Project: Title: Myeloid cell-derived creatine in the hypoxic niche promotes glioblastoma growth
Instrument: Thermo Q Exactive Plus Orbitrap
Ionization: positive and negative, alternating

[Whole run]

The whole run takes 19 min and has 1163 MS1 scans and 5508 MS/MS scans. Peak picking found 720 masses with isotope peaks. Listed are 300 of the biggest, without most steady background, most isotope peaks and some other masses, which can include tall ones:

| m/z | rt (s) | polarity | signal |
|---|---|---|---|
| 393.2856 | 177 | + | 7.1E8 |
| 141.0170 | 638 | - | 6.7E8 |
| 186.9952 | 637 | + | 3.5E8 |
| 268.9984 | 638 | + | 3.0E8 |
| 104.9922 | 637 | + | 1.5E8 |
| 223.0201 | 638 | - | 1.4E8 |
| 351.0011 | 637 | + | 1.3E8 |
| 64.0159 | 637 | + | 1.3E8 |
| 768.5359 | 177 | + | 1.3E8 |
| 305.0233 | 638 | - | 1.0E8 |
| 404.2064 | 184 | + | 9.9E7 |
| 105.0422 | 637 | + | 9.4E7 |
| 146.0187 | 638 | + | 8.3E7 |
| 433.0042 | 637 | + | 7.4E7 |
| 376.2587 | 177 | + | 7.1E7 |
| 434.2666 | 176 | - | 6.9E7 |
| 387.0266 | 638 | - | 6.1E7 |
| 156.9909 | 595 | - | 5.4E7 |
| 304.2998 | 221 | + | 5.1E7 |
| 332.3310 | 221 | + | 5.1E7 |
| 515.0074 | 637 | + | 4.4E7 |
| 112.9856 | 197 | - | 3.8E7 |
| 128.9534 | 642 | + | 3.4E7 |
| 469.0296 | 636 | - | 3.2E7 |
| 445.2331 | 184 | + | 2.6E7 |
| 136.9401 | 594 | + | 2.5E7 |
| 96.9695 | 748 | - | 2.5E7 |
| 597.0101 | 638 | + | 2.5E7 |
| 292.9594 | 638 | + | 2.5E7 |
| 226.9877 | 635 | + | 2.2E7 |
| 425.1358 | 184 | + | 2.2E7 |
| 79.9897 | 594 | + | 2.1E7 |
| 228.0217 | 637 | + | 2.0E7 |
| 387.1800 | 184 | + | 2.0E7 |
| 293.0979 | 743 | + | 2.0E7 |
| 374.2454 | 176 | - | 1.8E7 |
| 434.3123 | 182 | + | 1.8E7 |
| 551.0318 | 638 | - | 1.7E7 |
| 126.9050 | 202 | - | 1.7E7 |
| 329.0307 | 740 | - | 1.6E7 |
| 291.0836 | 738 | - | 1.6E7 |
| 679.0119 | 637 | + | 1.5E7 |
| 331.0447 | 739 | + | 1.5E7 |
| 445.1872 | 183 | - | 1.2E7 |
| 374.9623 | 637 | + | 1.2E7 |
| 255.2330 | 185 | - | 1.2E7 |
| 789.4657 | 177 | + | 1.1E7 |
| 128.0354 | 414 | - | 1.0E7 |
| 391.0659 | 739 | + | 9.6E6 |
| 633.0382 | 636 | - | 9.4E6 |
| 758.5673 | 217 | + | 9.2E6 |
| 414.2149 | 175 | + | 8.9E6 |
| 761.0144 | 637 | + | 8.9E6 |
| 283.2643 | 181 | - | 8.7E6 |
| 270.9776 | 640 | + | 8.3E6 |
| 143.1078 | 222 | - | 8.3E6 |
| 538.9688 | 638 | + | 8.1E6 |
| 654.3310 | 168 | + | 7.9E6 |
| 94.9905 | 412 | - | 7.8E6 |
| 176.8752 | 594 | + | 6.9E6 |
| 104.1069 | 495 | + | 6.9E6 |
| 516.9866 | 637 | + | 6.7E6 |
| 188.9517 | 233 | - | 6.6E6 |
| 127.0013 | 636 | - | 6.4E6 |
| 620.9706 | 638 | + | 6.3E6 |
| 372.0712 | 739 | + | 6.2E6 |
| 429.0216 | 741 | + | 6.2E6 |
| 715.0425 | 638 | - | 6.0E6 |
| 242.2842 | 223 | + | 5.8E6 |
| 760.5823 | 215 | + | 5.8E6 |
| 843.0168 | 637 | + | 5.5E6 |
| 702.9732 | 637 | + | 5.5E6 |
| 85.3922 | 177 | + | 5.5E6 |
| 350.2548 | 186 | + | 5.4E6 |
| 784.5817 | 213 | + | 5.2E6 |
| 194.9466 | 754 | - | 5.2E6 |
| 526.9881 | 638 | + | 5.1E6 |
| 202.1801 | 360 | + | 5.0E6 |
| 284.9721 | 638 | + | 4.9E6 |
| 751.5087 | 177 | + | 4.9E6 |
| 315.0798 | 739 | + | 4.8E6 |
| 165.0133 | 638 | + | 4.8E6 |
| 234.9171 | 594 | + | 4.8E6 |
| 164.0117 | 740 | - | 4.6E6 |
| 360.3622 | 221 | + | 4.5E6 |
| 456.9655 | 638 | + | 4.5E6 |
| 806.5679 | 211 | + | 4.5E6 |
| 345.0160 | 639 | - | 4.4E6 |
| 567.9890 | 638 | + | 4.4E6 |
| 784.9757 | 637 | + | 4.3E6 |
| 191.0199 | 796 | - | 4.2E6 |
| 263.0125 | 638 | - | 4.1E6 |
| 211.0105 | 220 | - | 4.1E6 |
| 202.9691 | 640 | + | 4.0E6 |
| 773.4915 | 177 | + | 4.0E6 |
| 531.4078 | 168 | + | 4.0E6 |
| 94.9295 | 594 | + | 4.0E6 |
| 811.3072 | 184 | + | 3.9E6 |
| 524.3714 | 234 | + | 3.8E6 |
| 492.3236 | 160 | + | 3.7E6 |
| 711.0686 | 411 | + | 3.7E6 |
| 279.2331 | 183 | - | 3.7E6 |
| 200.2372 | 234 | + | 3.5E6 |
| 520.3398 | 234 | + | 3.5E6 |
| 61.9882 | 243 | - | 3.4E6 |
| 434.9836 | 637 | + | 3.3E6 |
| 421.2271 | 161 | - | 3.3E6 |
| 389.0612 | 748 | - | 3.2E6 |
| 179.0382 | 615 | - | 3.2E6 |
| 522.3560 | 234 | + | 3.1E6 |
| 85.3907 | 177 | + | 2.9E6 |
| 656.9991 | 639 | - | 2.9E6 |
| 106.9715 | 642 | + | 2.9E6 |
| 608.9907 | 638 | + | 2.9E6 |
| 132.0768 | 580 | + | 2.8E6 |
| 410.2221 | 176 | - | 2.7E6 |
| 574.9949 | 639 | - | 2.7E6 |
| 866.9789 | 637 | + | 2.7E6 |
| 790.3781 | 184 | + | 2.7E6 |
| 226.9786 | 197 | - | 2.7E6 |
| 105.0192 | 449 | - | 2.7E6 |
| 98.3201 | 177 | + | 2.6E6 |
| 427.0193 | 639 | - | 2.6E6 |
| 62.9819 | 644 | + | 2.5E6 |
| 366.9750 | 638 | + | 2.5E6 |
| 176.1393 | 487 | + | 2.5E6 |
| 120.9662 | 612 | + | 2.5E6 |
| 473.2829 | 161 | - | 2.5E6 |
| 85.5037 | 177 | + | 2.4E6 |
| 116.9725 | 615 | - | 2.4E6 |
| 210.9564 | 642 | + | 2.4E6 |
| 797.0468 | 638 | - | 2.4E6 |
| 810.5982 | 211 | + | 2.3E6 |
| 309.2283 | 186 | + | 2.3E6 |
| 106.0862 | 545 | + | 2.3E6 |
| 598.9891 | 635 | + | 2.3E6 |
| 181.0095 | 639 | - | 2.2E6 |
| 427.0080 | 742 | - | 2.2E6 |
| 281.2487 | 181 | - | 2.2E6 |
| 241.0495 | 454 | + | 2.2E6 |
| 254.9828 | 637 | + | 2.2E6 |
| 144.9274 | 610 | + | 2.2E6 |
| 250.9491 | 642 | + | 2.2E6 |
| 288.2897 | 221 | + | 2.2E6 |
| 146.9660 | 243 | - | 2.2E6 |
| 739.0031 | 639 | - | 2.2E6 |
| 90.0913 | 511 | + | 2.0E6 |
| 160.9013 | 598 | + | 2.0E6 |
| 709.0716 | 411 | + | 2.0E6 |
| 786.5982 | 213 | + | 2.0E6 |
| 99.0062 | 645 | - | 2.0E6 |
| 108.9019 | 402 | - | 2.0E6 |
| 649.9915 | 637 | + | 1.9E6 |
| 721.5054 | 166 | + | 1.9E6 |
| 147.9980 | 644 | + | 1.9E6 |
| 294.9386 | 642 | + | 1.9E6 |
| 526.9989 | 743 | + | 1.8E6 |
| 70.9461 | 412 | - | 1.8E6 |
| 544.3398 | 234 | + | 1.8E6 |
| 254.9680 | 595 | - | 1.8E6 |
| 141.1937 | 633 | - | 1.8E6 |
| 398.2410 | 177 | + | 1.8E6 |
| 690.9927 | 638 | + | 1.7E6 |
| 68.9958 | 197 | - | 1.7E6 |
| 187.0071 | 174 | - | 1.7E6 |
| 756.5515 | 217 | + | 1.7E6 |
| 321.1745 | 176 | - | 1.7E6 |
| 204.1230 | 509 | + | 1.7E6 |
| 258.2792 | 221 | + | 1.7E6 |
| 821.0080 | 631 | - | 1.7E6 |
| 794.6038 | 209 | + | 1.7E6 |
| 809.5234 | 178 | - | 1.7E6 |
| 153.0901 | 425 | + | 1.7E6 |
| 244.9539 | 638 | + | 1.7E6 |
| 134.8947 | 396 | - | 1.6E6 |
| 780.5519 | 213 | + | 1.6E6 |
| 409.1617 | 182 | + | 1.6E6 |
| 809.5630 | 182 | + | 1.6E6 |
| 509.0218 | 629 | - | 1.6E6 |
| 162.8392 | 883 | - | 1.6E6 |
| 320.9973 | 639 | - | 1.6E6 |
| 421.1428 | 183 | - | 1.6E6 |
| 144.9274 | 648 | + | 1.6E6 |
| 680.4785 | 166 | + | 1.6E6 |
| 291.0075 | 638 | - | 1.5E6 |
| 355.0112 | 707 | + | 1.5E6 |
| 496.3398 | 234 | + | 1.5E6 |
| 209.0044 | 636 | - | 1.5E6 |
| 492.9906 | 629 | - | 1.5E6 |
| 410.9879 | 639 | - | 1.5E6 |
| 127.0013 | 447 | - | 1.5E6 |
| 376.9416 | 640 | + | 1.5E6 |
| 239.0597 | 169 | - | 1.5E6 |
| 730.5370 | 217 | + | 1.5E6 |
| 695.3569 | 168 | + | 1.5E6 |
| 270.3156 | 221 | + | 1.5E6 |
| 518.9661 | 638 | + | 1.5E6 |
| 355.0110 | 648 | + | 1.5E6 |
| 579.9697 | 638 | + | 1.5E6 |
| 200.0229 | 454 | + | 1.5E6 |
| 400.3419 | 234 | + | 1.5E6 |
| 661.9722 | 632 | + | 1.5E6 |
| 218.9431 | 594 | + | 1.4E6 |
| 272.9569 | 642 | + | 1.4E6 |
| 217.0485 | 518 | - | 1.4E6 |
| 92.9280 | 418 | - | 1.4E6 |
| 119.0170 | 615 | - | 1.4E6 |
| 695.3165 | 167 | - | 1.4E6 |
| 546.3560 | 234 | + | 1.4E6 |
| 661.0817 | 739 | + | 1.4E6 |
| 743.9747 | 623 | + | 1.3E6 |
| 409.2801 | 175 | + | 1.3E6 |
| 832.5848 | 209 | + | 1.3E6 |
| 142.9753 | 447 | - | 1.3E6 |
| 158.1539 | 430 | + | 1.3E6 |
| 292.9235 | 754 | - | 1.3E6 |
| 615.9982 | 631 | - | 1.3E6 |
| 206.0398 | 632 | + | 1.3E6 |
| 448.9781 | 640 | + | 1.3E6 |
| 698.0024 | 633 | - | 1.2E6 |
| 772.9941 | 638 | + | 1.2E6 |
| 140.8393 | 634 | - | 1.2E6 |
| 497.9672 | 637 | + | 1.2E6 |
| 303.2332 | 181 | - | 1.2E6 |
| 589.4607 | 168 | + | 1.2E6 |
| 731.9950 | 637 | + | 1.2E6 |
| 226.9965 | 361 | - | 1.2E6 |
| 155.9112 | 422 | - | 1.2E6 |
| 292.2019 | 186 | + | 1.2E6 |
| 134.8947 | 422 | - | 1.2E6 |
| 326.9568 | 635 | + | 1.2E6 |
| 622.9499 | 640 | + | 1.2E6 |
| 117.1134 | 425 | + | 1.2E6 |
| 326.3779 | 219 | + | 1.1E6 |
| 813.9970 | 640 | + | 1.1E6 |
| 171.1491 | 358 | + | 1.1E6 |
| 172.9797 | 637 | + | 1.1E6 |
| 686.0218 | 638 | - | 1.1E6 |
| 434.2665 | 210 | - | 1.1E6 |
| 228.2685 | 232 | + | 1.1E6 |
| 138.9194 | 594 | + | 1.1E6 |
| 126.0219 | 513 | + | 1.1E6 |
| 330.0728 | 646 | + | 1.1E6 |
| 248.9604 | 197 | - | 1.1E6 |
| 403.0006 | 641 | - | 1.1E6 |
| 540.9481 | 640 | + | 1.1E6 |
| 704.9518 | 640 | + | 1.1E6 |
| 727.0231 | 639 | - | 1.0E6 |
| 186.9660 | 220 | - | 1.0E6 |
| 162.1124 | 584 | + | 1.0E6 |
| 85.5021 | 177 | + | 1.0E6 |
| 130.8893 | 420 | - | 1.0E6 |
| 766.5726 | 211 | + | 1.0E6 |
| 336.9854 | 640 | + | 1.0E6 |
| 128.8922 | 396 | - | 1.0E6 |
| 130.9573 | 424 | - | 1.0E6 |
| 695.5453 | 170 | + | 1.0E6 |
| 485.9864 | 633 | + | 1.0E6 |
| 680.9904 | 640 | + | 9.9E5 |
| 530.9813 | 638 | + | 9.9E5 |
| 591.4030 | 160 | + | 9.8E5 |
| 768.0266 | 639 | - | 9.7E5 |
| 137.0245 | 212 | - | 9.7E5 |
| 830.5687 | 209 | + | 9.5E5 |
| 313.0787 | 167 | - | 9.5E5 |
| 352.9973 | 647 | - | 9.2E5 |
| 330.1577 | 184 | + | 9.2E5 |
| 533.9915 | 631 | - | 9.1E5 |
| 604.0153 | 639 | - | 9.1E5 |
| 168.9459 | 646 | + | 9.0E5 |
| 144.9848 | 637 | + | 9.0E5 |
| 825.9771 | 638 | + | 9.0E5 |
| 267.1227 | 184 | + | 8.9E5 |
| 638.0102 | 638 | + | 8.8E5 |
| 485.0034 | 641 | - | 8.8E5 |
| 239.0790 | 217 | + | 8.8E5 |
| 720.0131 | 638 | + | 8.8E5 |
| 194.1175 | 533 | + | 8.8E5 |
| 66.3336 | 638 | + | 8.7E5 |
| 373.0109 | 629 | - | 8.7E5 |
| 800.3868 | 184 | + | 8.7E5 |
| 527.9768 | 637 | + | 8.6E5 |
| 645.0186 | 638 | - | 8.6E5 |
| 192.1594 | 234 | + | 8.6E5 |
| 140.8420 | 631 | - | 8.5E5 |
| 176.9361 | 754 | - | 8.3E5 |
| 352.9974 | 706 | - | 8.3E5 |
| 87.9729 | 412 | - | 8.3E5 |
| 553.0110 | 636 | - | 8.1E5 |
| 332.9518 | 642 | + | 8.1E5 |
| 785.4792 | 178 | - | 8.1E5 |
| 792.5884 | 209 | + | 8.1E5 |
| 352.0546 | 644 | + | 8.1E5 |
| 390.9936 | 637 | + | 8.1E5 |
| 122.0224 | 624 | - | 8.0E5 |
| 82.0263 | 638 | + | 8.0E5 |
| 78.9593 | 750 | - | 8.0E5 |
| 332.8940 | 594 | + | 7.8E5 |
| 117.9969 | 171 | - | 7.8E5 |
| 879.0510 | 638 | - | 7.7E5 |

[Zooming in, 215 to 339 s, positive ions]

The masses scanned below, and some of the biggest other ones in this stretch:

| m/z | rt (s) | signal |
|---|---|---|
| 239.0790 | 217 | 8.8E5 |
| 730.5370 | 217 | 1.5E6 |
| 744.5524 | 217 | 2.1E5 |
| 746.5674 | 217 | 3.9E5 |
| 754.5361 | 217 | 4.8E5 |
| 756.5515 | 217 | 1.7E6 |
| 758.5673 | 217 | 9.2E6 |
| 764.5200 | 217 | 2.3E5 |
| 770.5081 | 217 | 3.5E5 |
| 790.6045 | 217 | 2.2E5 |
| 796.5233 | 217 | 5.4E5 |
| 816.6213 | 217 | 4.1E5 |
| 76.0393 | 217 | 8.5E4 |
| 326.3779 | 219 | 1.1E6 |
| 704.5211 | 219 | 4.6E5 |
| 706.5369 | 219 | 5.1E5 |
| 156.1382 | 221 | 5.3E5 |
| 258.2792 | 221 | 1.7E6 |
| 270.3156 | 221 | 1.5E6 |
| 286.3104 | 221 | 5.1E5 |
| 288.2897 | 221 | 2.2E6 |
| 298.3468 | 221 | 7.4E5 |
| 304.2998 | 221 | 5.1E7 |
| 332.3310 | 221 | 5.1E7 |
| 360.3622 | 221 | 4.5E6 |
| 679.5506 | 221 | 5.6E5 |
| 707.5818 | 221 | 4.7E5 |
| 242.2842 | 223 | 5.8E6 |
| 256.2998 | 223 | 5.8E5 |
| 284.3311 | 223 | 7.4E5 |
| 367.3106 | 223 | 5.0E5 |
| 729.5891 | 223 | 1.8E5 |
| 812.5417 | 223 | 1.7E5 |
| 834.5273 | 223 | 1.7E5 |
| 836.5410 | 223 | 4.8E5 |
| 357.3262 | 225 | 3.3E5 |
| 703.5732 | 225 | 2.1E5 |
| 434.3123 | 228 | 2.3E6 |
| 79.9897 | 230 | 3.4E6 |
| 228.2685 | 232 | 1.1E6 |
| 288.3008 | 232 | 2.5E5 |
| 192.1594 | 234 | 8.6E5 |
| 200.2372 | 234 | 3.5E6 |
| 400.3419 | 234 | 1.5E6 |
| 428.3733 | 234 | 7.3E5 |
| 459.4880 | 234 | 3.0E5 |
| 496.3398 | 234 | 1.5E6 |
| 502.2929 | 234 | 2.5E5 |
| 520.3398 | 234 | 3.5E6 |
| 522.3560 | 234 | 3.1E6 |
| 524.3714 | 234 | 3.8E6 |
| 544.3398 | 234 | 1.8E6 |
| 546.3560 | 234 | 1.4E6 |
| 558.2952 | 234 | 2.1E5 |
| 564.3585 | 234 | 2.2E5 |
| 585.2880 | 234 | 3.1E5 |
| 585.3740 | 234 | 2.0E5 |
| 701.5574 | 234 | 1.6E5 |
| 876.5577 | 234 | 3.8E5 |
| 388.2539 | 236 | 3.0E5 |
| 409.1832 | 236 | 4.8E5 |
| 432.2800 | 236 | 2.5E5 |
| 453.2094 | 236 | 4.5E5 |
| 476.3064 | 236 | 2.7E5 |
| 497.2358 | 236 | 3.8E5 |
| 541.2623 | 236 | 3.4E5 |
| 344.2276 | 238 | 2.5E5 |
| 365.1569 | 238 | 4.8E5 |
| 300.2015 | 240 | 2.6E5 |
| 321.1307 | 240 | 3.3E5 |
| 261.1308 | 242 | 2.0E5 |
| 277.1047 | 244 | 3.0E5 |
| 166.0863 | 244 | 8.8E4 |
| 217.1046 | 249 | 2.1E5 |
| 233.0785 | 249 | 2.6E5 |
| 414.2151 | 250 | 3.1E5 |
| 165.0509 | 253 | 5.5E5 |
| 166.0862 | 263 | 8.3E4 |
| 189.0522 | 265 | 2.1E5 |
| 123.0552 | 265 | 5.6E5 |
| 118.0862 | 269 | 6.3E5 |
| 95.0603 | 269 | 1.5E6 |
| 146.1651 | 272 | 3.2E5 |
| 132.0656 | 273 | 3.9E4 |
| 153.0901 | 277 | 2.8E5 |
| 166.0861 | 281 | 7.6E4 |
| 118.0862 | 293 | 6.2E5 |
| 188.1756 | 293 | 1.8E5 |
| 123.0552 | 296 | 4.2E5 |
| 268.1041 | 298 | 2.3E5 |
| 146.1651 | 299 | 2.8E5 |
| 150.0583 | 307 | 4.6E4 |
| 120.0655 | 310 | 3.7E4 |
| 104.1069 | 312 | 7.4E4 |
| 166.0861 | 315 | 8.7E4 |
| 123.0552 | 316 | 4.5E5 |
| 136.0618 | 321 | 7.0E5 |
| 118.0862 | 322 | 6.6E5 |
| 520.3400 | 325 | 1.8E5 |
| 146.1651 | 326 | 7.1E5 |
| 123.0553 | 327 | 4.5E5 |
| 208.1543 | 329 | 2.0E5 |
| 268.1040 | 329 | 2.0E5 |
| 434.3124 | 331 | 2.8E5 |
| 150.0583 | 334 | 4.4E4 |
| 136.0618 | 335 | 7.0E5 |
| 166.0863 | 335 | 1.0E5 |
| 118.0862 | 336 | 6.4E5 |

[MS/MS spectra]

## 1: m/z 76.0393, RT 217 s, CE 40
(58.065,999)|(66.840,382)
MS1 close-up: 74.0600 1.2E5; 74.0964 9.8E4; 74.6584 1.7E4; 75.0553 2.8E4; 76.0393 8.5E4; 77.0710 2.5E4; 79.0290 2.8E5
Tentative composition C2H6NO2+. A better scan would help confirm this. Some main peaks are unassigned, so the spectrum may be mixed.

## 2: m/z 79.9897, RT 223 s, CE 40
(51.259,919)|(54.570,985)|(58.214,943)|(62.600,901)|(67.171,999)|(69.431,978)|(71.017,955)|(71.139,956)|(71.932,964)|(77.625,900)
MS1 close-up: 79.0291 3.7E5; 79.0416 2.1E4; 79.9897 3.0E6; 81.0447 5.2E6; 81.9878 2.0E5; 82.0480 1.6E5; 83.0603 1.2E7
Likely inorganic or metal-containing ion. Estimated probability 0.65.

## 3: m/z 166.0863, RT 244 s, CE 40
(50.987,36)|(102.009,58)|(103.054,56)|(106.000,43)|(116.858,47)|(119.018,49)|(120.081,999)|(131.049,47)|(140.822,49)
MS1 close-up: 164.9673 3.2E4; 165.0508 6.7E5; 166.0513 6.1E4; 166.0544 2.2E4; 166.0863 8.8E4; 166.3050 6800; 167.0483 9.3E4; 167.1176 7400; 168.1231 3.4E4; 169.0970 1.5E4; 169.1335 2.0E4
C9H11NO2, seen as [M+H]+; assigned to Phenylalanine, NC(Cc1ccccc1)C(=O)O. Estimated probability 0.91.
Candidates for C9H11NO2 [M+H]+, with the chance of each: Phenylalanine, NC(Cc1ccccc1)C(=O)O (91%); something else (9%)
Peak formulas, by exact mass: m/z 103.054 C8H7+ loss of CH5NO2; m/z 120.081 C8H10N+ phenylalanine immonium; m/z 131.049 C9H7O+ loss of H2O + NH3

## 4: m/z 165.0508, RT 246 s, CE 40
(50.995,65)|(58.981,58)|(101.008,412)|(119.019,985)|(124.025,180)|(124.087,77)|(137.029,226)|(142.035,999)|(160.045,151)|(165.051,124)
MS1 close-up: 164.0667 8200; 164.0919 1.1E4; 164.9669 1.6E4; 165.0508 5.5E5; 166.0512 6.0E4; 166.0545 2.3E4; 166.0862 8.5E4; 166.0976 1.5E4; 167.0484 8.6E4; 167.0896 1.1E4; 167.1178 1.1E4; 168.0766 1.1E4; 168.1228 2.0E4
Reads as magnesium adduct ion (MgC6H9N2O2+). Estimated probability 0.94.

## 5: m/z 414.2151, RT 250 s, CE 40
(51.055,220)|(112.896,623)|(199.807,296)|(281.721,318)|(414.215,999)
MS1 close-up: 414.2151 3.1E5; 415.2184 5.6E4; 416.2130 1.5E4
Tentative composition C21H33KN3O3+. Another ion of the same compound would help confirm this. Some main peaks are unassigned, so the spectrum may be mixed.

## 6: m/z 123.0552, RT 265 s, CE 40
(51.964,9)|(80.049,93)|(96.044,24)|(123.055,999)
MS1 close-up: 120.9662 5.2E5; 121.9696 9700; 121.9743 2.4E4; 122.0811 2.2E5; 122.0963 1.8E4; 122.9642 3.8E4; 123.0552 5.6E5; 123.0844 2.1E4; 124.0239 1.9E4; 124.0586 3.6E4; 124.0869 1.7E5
Ion C6H7N2O+, likely [M+H]+ of C6H6N2O; structure open. Estimated probability 0.78.
Candidates for C6H6N2O [M+H]+, with the chance of each: Nicotinamide, NC(=O)c1cccnc1 (48%); Isonicotinamide, NC(=O)c1ccncc1 (20%); something else (32%)
Peak formulas, by exact mass: m/z 80.049 C5H6N+ loss of HNCO; m/z 96.044 C5H6NO+ loss of HCN; m/z 123.055 precursor

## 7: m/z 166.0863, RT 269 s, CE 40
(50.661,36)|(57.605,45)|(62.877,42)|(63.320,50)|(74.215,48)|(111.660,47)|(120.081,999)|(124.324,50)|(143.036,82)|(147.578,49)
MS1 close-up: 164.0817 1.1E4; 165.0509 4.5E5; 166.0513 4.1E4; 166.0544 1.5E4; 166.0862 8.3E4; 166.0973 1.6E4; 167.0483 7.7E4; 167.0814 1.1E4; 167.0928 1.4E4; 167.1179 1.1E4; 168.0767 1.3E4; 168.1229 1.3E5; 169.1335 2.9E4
Likely Phenylalanine, NC(Cc1ccccc1)C(=O)O (C9H11NO2, [M+H]+). Estimated probability 0.89. Likely class: Carboxylic acids and derivatives. A better scan would help confirm this.
Candidates for C9H11NO2 [M+H]+, with the chance of each: Phenylalanine, NC(Cc1ccccc1)C(=O)O (89%); something else (11%)
Peak formulas, by exact mass: m/z 120.081 C8H10N+ phenylalanine immonium

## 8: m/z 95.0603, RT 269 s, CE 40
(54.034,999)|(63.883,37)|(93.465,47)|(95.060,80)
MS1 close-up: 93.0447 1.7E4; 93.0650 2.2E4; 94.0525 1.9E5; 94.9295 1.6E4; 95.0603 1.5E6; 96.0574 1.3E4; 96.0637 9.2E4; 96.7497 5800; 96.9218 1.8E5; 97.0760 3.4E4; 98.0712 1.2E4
Composition C5H7N2+; not identified further. A better scan would help confirm this. Estimated probability 0.97.
Peak formulas, by exact mass: m/z 54.034 C3H4N+ loss of C2H3N; m/z 95.060 precursor

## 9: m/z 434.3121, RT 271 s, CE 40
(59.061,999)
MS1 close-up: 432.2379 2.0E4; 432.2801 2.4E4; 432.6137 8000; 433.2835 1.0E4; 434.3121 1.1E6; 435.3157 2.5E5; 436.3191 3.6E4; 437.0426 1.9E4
Tentative composition C23H40N5O3+. Another ion of the same compound would help confirm this. Estimated probability 0.68.
Peak formulas, by exact mass: m/z 59.061 C2H7N2+

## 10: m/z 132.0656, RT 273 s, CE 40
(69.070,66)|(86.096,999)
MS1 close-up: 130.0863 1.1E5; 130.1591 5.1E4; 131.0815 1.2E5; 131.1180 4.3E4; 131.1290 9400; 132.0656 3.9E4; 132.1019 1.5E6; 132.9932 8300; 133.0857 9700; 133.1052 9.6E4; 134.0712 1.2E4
Tentative composition C5H10NO3+. The call may need more than this one scan. Some main peaks are unassigned, so the spectrum may be mixed. The spectrum may be mixed.

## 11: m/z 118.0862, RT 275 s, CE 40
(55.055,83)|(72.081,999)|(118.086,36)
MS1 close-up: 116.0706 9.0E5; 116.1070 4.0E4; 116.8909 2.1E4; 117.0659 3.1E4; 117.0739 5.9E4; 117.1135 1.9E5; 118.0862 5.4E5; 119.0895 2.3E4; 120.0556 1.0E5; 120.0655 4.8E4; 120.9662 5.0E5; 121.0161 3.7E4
Composition C5H12NO2+; not identified further. Estimated probability 1.00. Likely class: Carboxylic acids and derivatives.
Peak formulas, by exact mass: m/z 55.055 C4H7+ loss of CH5NO2; m/z 72.081 C4H10N+ loss of CH2O2; m/z 118.086 precursor

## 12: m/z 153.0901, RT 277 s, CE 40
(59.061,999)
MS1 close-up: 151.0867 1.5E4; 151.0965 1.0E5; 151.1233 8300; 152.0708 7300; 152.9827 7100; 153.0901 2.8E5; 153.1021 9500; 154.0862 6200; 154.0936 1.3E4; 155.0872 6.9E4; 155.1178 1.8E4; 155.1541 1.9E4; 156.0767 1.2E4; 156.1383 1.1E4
Small ions: 59.061 C2H7N2+. Candidate ion formulas, none certain: C4H14ClN4+, score 0.41.

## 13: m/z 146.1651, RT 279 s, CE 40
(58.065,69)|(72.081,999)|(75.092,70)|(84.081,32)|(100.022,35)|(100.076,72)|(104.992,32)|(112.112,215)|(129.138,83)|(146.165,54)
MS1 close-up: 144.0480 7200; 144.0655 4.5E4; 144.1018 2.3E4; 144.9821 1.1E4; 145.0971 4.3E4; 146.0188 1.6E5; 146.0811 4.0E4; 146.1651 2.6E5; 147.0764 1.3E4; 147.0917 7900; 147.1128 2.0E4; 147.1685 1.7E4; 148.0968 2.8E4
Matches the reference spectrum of spermidine. Formula C7H19N3, ion [M+H]+, structure NCCCCNCCCN.
Peak formulas, by exact mass: m/z 58.065 C3H8N+ loss of C4H12N2; m/z 72.081 C4H10N+ (*CCCCN); m/z 75.092 C3H11N2+ loss of C4H9N; m/z 129.138 C7H17N2+ loss of NH3; m/z 146.165 precursor

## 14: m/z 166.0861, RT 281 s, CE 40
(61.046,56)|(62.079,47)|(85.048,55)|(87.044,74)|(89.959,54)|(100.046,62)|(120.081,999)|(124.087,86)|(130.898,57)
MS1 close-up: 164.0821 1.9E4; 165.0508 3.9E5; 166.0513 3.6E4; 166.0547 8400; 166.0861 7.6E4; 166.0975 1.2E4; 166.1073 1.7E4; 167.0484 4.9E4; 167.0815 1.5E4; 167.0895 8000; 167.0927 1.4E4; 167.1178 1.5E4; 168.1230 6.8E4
Ion C9H12NO2+, likely [M+H]+ of C9H11NO2; structure open. Estimated probability 0.97.
Candidates for C9H11NO2 [M+H]+, with the chance of each: Phenylalanine, NC(Cc1ccccc1)C(=O)O (18%); something else (82%)
Peak formulas, by exact mass: m/z 87.044 C4H7O2+ loss of C5H5N; m/z 120.081 C8H10N+ loss of CH2O2

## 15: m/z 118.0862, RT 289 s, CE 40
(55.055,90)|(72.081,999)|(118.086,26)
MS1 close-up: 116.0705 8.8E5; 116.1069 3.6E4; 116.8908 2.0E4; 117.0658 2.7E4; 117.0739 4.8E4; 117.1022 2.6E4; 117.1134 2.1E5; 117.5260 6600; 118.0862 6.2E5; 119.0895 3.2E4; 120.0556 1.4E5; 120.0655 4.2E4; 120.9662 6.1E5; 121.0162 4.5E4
Composition C5H12NO2+; not identified further. Estimated probability 1.00.
Peak formulas, by exact mass: m/z 55.055 C4H7+ loss of CH5NO2; m/z 72.081 C4H10N+ loss of CH2O2; m/z 118.086 precursor

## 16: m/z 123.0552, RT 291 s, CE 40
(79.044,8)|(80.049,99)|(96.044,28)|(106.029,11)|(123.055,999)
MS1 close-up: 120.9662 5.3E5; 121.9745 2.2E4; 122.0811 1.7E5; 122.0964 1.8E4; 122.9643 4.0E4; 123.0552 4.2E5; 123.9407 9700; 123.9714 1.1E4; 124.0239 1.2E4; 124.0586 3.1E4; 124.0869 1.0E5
Likely Nicotinamide, NC(=O)c1cccnc1 (C6H6N2O, [M+H]+). Estimated probability 0.88.
Candidates for C6H6N2O [M+H]+, with the chance of each: Nicotinamide, NC(=O)c1cccnc1 (88%); something else (12%)
Peak formulas, by exact mass: m/z 80.049 C5H6N+ loss of HNCO; m/z 96.044 C5H6NO+ loss of HCN; m/z 106.029 C6H4NO+ loss of NH3; m/z 123.055 precursor

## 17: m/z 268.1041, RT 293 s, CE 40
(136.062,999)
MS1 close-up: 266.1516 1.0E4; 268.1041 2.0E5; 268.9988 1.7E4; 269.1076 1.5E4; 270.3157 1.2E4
Composition C10H14N5O4+; not identified further. Estimated probability 0.90.
Candidates for C10H13N5O4 [M+H]+, with the chance of each: 2-(hydroxymethyl)-5-(2-imino-1H-purin-9-yl)oxolane-3,4-diol, N=c1nc2c(c[nH]1)ncn2C1OC(CO)C(O)C1O (18%); Adenosine, Nc1ncnc2c1ncn2C1OC(CO)C(O)C1O (7%); Nc1nncc2c1ncn2C1OC(CO)C(O)C1O (4%); 2-(6-aminopurin-9-yl)oxane-3,4,5-triol, Nc1ncnc2c1ncn2C1OCC(O)C(O)C1O (4%); something else (67%)
Peak formulas, by exact mass: m/z 136.062 C5H6N5+ loss of C5H8O4

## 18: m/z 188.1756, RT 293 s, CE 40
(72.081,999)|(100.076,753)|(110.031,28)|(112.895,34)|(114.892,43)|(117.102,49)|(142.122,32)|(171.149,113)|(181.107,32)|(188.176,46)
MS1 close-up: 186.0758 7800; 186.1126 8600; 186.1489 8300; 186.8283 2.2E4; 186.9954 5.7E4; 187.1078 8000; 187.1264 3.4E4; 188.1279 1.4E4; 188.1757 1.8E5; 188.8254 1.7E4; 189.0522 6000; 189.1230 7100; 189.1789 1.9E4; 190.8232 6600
[M+H]+ of C9H21N3O; probably N8-Acetylspermidine, CC(=O)NCCCCNCCCN or a near isomer. Estimated probability 0.70. Likely class: Carboximidic acids and derivatives.
Peak formulas, by exact mass: m/z 72.081 C4H10N+ loss of C5H12N2O; m/z 100.076 C5H10NO+ loss of C4H12N2; m/z 117.102 C5H13N2O+ loss of C4H9N; m/z 171.149 C9H19N2O+ loss of NH3; m/z 188.176 precursor

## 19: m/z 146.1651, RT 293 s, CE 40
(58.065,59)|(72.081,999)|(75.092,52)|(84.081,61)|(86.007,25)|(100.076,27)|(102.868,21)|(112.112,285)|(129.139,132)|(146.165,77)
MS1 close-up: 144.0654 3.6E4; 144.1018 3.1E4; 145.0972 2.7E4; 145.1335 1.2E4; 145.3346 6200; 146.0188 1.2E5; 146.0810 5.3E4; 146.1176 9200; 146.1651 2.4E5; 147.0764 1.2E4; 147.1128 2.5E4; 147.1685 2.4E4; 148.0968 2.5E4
C7H19N3, seen as [M+H]+. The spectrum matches spermidine, NCCCCNCCCN (MSI level 2).
Peak formulas, by exact mass: m/z 58.065 C3H8N+ loss of C4H12N2; m/z 72.081 C4H10N+ (*CCCCN); m/z 75.092 C3H11N2+ loss of C4H9N; m/z 129.139 C7H17N2+ loss of NH3; m/z 146.165 precursor

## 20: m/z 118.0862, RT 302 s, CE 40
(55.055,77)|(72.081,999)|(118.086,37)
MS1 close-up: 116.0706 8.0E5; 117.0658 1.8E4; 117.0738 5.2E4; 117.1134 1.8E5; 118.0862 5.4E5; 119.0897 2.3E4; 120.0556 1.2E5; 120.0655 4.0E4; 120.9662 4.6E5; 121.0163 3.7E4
Composition C5H12NO2+; not identified further. Estimated probability 1.00.
Peak formulas, by exact mass: m/z 55.055 C4H7+ loss of CH5NO2; m/z 72.081 C4H10N+ loss of CH2O2; m/z 118.086 precursor

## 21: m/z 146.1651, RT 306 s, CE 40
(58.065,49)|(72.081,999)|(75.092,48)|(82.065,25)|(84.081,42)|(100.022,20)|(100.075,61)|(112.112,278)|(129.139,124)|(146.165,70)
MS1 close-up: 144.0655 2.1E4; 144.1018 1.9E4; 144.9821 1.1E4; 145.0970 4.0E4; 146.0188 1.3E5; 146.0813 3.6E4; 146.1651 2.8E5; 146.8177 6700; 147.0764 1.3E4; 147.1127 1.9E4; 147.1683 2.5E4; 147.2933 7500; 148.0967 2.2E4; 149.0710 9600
spermidine, C7H19N3, [M+H]+, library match (level 2). SMILES C(N)CCCNCCCN.
Peak formulas, by exact mass: m/z 58.065 C3H8N+ loss of C4H12N2; m/z 72.081 C4H10N+ (*CCCCN); m/z 75.092 C3H11N2+ loss of C4H9N; m/z 129.139 C7H17N2+ loss of NH3; m/z 146.165 precursor

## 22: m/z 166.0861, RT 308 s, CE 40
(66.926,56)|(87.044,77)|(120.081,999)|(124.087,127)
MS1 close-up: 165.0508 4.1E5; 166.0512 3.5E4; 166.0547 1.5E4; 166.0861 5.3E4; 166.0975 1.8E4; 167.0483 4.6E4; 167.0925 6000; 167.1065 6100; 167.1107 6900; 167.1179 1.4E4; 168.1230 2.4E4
Ion C9H12NO2+, likely [M+H]+ of C9H11NO2; structure open. Estimated probability 0.93.
Candidates for C9H11NO2 [M+H]+, with the chance of each: Phenylalanine, NC(Cc1ccccc1)C(=O)O (26%); something else (74%)
Peak formulas, by exact mass: m/z 87.044 C4H7O2+ loss of C5H5N; m/z 120.081 C8H10N+ loss of CH2O2

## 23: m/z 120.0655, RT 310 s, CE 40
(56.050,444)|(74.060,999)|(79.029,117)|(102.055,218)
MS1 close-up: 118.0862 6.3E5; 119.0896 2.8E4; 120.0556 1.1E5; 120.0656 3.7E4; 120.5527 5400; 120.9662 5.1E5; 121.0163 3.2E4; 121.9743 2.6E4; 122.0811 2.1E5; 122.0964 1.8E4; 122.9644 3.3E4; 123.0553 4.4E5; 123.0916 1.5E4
Ion C4H10NO3+, likely [M+H]+ of C4H9NO3; structure open. Estimated probability 1.00.
Candidates for C4H9NO3 [M+H]+, with the chance of each: threonine, CC(O)C(N)C(=O)O (16%); something else (84%)
Peak formulas, by exact mass: m/z 56.050 C3H6N+ loss of CH2O2 + H2O; m/z 74.060 C3H8NO+ loss of CH2O2; m/z 102.055 C4H8NO2+ loss of H2O

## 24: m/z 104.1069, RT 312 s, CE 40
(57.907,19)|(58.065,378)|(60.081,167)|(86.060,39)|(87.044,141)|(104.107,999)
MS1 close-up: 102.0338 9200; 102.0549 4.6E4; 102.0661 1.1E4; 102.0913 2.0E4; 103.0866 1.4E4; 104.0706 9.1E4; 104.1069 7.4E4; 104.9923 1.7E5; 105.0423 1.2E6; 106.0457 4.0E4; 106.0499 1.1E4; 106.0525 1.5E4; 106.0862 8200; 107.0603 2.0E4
Composition C5H14NO+; not identified further. Estimated probability 1.00.
Peak formulas, by exact mass: m/z 58.065 C3H8N+ loss of C2H6O; m/z 60.081 C3H10N+ loss of C2H4O; m/z 104.107 precursor

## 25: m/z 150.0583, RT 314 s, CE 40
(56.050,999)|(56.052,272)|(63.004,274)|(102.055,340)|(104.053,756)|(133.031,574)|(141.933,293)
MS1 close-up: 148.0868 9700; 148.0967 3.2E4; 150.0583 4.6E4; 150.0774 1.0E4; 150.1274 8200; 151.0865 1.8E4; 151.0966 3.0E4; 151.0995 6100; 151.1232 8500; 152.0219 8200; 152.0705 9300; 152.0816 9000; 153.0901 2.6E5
Likely Methionine, CSCCC(N)C(=O)O (C5H11NO2S, [M+H]+). Estimated probability 0.87.
Candidates for C5H11NO2S [M+H]+, with the chance of each: Methionine, CSCCC(N)C(=O)O (87%); something else (13%)
Peak formulas, by exact mass: m/z 56.050 C3H6N+ loss of C2H6O2S; m/z 102.055 C4H8NO2+ loss of CH4S; m/z 104.053 C4H10NS+ loss of CH2O2; m/z 133.031 C5H9O2S+ loss of NH3

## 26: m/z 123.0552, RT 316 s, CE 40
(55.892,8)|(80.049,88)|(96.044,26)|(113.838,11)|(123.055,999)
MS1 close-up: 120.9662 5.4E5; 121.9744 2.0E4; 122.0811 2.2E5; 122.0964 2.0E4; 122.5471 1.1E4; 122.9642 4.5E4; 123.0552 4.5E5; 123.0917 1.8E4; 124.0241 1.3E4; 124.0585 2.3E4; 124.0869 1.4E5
Ion C6H7N2O+, likely [M+H]+ of C6H6N2O; structure open. Estimated probability 0.96.
Candidates for C6H6N2O [M+H]+, with the chance of each: Nicotinamide, NC(=O)c1cccnc1 (48%); Isonicotinamide, NC(=O)c1ccncc1 (34%); something else (18%)
Peak formulas, by exact mass: m/z 80.049 C5H6N+ loss of HNCO; m/z 96.044 C5H6NO+ loss of HCN; m/z 123.055 precursor

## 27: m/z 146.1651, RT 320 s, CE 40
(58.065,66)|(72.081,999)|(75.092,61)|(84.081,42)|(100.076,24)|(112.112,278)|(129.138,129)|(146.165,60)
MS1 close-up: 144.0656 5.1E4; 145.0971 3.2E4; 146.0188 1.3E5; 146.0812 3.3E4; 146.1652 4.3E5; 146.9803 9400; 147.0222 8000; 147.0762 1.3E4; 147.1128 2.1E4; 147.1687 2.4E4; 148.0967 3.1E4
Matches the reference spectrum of spermidine. Formula C7H19N3, ion [M+H]+, structure C(CCCN)NCCCN.
Peak formulas, by exact mass: m/z 58.065 C3H8N+ loss of C4H12N2; m/z 72.081 C4H10N+ (*CCCCN); m/z 75.092 C3H11N2+ loss of C4H9N; m/z 129.138 C7H17N2+ loss of NH3; m/z 146.165 precursor

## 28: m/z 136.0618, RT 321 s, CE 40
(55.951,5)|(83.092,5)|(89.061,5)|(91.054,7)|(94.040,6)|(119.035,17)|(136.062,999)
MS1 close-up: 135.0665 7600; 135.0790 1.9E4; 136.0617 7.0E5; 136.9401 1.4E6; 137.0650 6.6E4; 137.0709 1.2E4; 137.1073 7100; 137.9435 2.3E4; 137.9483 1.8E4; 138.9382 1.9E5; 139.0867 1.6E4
Composition C5H6N5+; not identified further. Estimated probability 1.00.
Peak formulas, by exact mass: m/z 94.040 C4H4N3+ loss of CH2N2; m/z 119.035 C5H3N4+ loss of NH3; m/z 136.062 precursor

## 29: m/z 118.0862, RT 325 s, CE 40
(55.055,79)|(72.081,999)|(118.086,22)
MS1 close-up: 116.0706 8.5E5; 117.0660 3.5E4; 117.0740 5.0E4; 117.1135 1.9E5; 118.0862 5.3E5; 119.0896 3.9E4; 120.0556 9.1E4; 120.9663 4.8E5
Composition C5H12NO2+; not identified further. Estimated probability 1.00. Likely class: Carboxylic acids and derivatives.
Peak formulas, by exact mass: m/z 55.055 C4H7+ loss of CH5NO2; m/z 72.081 C4H10N+ loss of CH2O2; m/z 118.086 precursor

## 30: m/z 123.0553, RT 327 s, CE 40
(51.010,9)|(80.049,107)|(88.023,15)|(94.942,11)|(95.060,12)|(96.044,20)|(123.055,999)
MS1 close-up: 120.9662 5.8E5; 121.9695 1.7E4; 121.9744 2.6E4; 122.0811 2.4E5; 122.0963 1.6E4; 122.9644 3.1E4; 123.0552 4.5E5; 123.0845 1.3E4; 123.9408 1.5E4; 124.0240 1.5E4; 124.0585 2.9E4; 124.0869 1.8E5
[M+H]+ of C6H6N2O; a weak lead is Nicotinamide, NC(=O)c1cccnc1 or something close to it. Estimated probability 0.60.
Candidates for C6H6N2O [M+H]+, with the chance of each: Nicotinamide, NC(=O)c1cccnc1 (45%); Isonicotinamide, NC(=O)c1ccncc1 (4%); something else (51%)
Peak formulas, by exact mass: m/z 80.049 C5H6N+ loss of HNCO; m/z 95.060 C5H7N2+ loss of CO; m/z 96.044 C5H6NO+ loss of HCN; m/z 123.055 precursor

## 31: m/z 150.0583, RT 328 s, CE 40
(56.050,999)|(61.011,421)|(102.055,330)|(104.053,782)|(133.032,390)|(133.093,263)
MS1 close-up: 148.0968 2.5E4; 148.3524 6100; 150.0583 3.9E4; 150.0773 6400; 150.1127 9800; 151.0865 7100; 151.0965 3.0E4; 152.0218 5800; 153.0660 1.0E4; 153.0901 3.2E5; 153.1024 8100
[M+H]+, C5H11NO2S, CSCCC(N)C(=O)O, Methionine [level 2].
Peak formulas, by exact mass: m/z 56.050 C3H6N+ loss of C2H6O2S; m/z 61.011 C2H5S+ loss of C3H7NO2; m/z 102.055 C4H8NO2+ loss of CH4S; m/z 104.053 C4H10NS+ loss of CH2O2; m/z 133.032 C5H9O2S+ loss of NH3

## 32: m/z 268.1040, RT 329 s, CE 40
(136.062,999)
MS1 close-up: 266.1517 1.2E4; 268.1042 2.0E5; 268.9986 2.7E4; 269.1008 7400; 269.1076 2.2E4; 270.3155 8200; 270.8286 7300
Composition C10H14N5O4+; not identified further. Estimated probability 0.97.
Candidates for C10H13N5O4 [M+H]+, with the chance of each: 2-(hydroxymethyl)-5-(2-imino-1H-purin-9-yl)oxolane-3,4-diol, N=c1nc2c(c[nH]1)ncn2C1OC(CO)C(O)C1O (14%); Adenosine, Nc1ncnc2c1ncn2C1OC(CO)C(O)C1O (8%); 2-(6-aminopurin-9-yl)oxane-3,4,5-triol, Nc1ncnc2c1ncn2C1OCC(O)C(O)C1O (5%); something else (73%)
Peak formulas, by exact mass: m/z 136.062 C5H6N5+ loss of C5H8O4

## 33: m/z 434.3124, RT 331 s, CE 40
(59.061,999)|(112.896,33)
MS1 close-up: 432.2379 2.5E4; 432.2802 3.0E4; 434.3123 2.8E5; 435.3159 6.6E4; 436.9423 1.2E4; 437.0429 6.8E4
Composition C23H40N5O3+; not identified further. Another ion of the same compound would help confirm this. Estimated probability 0.90.
Peak formulas, by exact mass: m/z 59.061 C2H7N2+

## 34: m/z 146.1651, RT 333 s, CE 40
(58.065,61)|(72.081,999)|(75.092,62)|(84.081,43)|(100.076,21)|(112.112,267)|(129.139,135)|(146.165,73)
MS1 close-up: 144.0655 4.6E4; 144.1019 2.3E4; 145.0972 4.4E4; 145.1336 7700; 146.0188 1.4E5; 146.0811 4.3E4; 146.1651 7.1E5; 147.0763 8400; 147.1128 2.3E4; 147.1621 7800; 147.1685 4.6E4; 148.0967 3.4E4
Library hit: spermidine; C7H19N3; [M+H]+; NCCCCNCCCN.
Peak formulas, by exact mass: m/z 58.065 C3H8N+ loss of C4H12N2; m/z 72.081 C4H10N+ (*CCCCN); m/z 75.092 C3H11N2+ loss of C4H9N; m/z 129.139 C7H17N2+ loss of NH3; m/z 146.165 precursor

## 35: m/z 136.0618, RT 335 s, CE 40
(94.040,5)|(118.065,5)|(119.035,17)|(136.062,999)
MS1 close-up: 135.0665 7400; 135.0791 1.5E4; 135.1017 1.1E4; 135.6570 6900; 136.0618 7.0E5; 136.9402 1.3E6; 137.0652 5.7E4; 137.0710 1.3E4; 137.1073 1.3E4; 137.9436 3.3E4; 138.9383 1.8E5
Composition C5H6N5+; not identified further. Estimated probability 1.00.
Peak formulas, by exact mass: m/z 94.040 C4H4N3+ loss of CH2N2; m/z 119.035 C5H3N4+ loss of NH3; m/z 136.062 precursor

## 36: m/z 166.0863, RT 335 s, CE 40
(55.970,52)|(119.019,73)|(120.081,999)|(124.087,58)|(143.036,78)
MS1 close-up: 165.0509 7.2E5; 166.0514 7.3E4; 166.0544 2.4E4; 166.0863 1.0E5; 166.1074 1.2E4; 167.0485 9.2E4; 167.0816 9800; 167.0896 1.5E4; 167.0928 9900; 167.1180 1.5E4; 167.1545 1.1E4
Ion C9H12NO2+, likely [M+H]+ of C9H11NO2; structure open. Estimated probability 0.92.
Candidates for C9H11NO2 [M+H]+, with the chance of each: Phenylalanine, NC(Cc1ccccc1)C(=O)O (30%); something else (70%)
Peak formulas, by exact mass: m/z 120.081 C8H10N+ loss of CH2O2

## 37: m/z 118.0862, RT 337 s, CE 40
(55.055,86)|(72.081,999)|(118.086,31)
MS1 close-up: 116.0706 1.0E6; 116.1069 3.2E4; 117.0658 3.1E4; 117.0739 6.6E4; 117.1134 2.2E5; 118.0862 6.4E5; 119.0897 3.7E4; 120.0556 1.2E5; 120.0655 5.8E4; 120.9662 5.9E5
Composition C5H12NO2+; not identified further. Estimated probability 1.00.
Peak formulas, by exact mass: m/z 55.055 C4H7+ loss of CH5NO2; m/z 72.081 C4H10N+ loss of CH2O2; m/z 118.086 precursor

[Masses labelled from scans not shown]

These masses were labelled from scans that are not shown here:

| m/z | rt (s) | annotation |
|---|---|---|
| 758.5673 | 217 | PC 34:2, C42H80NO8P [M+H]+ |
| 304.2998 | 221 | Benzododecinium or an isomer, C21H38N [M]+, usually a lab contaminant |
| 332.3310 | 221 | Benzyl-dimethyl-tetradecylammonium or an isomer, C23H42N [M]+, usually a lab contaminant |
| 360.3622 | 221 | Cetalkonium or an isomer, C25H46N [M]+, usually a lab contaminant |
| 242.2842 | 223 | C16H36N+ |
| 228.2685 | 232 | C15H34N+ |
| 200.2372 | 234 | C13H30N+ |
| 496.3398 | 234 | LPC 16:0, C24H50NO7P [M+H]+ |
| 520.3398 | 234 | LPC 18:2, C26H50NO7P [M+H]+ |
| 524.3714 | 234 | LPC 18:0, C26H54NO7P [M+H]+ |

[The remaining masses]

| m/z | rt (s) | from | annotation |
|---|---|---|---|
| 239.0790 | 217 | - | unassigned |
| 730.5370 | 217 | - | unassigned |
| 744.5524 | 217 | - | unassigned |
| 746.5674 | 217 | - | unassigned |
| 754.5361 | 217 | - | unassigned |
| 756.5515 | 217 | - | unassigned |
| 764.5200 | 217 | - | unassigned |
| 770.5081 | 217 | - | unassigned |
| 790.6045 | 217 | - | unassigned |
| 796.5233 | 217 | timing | probably [M+K]+ of the molecule that gives 758.5673 (PC 34:2) |
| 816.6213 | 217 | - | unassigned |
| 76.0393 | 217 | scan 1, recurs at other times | tentatively C2H6NO2+ (the spectrum may be mixed) (perhaps background, or a peak's tail) |
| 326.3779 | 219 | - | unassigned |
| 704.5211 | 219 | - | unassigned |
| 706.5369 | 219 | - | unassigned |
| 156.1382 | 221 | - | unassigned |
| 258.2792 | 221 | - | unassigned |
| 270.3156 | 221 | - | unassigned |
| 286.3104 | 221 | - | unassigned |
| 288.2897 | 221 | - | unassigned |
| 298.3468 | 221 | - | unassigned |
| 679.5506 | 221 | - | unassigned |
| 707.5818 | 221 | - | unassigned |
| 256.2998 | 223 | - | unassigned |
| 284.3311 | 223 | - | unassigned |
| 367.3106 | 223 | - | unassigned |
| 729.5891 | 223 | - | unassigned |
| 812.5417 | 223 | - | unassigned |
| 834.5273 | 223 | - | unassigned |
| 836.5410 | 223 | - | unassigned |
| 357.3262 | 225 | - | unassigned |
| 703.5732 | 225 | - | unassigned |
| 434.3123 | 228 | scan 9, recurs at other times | tentatively C23H40N5O3+ (perhaps background, or a peak's tail) |
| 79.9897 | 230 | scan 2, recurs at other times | probably an inorganic or metal-containing ion (perhaps background, or a peak's tail) |
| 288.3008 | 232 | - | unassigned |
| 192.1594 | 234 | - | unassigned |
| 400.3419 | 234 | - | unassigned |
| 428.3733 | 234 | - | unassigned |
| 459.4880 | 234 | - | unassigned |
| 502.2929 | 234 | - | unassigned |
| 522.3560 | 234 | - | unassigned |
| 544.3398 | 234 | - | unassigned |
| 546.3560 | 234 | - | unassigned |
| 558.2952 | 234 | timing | probably [M+K]+ of the molecule that gives 520.3398 (LPC 18:2) |
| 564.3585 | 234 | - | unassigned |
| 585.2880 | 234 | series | probably an ethoxylated polymer, one of a series 44.026 Da apart in neutral mass |
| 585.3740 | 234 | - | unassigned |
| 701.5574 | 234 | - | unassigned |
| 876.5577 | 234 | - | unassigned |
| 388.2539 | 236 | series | probably an ethoxylated polymer, one of a series 44.026 Da apart in neutral mass |
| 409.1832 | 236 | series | probably an ethoxylated polymer, one of a series 44.026 Da apart in neutral mass |
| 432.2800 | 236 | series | probably an ethoxylated polymer, one of a series 44.026 Da apart in neutral mass |
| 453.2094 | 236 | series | probably an ethoxylated polymer, one of a series 44.026 Da apart in neutral mass |
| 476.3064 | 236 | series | probably an ethoxylated polymer, one of a series 44.026 Da apart in neutral mass |
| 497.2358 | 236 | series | probably an ethoxylated polymer, one of a series 44.026 Da apart in neutral mass |
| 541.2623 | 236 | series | probably an ethoxylated polymer, one of a series 44.026 Da apart in neutral mass |
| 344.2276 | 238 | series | probably an ethoxylated polymer, one of a series 44.026 Da apart in neutral mass |
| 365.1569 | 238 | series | probably an ethoxylated polymer, one of a series 44.026 Da apart in neutral mass |
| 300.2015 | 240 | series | probably an ethoxylated polymer, one of a series 44.026 Da apart in neutral mass |
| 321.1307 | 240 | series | probably an ethoxylated polymer, one of a series 44.026 Da apart in neutral mass |
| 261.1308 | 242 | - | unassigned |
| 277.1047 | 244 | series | probably an ethoxylated polymer, one of a series 44.026 Da apart in neutral mass |
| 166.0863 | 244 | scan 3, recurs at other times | Phenylalanine, C9H11NO2 [M+H]+ (perhaps background, or a peak's tail) |
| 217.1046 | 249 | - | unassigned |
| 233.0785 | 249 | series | probably an ethoxylated polymer, one of a series 44.026 Da apart in neutral mass |
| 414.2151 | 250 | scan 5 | tentatively C21H33KN3O3+ (the spectrum may be mixed) |
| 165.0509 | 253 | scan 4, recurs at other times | probably a magnesium adduct ion (perhaps background, or a peak's tail) |
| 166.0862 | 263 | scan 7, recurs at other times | likely Phenylalanine, C9H11NO2 [M+H]+ (perhaps background, or a peak's tail) |
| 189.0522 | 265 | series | probably an ethoxylated polymer, one of a series 44.026 Da apart in neutral mass |
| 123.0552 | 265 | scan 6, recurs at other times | probably C6H6N2O [M+H]+ (perhaps background, or a peak's tail) |
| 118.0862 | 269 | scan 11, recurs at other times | C5H12NO2+ (perhaps background, or a peak's tail) |
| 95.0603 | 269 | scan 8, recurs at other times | probably C5H7N2+ (perhaps background, or a peak's tail) |
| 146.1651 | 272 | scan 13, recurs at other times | putatively spermidine, C7H19N3 [M+H]+ (perhaps background, or a peak's tail) |
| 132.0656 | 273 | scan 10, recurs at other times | tentatively C5H10NO3+ (the spectrum may be mixed) (perhaps background, or a peak's tail) |
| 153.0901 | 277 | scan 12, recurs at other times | unassigned (perhaps background, or a peak's tail) |
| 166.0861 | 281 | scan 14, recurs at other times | probably C9H11NO2 [M+H]+ (perhaps background, or a peak's tail) |
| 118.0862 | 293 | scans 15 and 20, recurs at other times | C5H12NO2+ (perhaps background, or a peak's tail) |
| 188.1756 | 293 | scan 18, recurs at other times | likely N8-Acetylspermidine or an isomer, C9H21N3O [M+H]+ (perhaps background, or a peak's tail) |
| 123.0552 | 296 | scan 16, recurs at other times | likely Nicotinamide, C6H6N2O [M+H]+ (perhaps background, or a peak's tail) |
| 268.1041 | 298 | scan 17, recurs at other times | C10H14N5O4+ (perhaps background, or a peak's tail) |
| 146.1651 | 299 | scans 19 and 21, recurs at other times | putatively spermidine, C7H19N3 [M+H]+ (perhaps background, or a peak's tail) |
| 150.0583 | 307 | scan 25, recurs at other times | likely Methionine, C5H11NO2S [M+H]+ (perhaps background, or a peak's tail) |
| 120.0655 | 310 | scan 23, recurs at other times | probably C4H9NO3 [M+H]+ (perhaps background, or a peak's tail) |
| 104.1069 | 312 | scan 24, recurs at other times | C5H14NO+ (perhaps background, or a peak's tail) |
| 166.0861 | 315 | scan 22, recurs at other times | probably C9H11NO2 [M+H]+ (perhaps background, or a peak's tail) |
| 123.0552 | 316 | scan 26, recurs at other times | probably C6H6N2O [M+H]+ (perhaps background, or a peak's tail) |
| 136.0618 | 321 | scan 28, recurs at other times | C5H6N5+ (perhaps background, or a peak's tail) |
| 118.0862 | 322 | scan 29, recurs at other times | C5H12NO2+ (perhaps background, or a peak's tail) |
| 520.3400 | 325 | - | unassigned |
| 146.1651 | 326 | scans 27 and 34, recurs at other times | putatively spermidine, C7H19N3 [M+H]+ (perhaps background, or a peak's tail) |
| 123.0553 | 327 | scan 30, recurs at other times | tentatively Nicotinamide or an isomer, C6H6N2O [M+H]+ (perhaps background, or a peak's tail) |
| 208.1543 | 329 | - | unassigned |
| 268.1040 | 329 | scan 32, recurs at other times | C10H14N5O4+ (perhaps background, or a peak's tail) |
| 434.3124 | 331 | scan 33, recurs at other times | probably C23H40N5O3+ (perhaps background, or a peak's tail) |
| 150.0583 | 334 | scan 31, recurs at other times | putatively Methionine, C5H11NO2S [M+H]+ (perhaps background, or a peak's tail) |
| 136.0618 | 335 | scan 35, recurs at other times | C5H6N5+ (perhaps background, or a peak's tail) |
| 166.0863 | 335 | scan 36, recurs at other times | probably C9H11NO2 [M+H]+ (perhaps background, or a peak's tail) |
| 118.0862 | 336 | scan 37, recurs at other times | C5H12NO2+ (perhaps background, or a peak's tail) |

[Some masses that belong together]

- At 217 s, 2 masses probably come from one molecule, PC 34:2 (C42H80NO8P): 758.5673 [M+H]+ and 796.5233 [M+K]+.
- At 234 s, 2 masses probably come from one molecule, LPC 18:2 (C26H50NO7P): 520.3398 [M+H]+ and 558.2952 [M+K]+.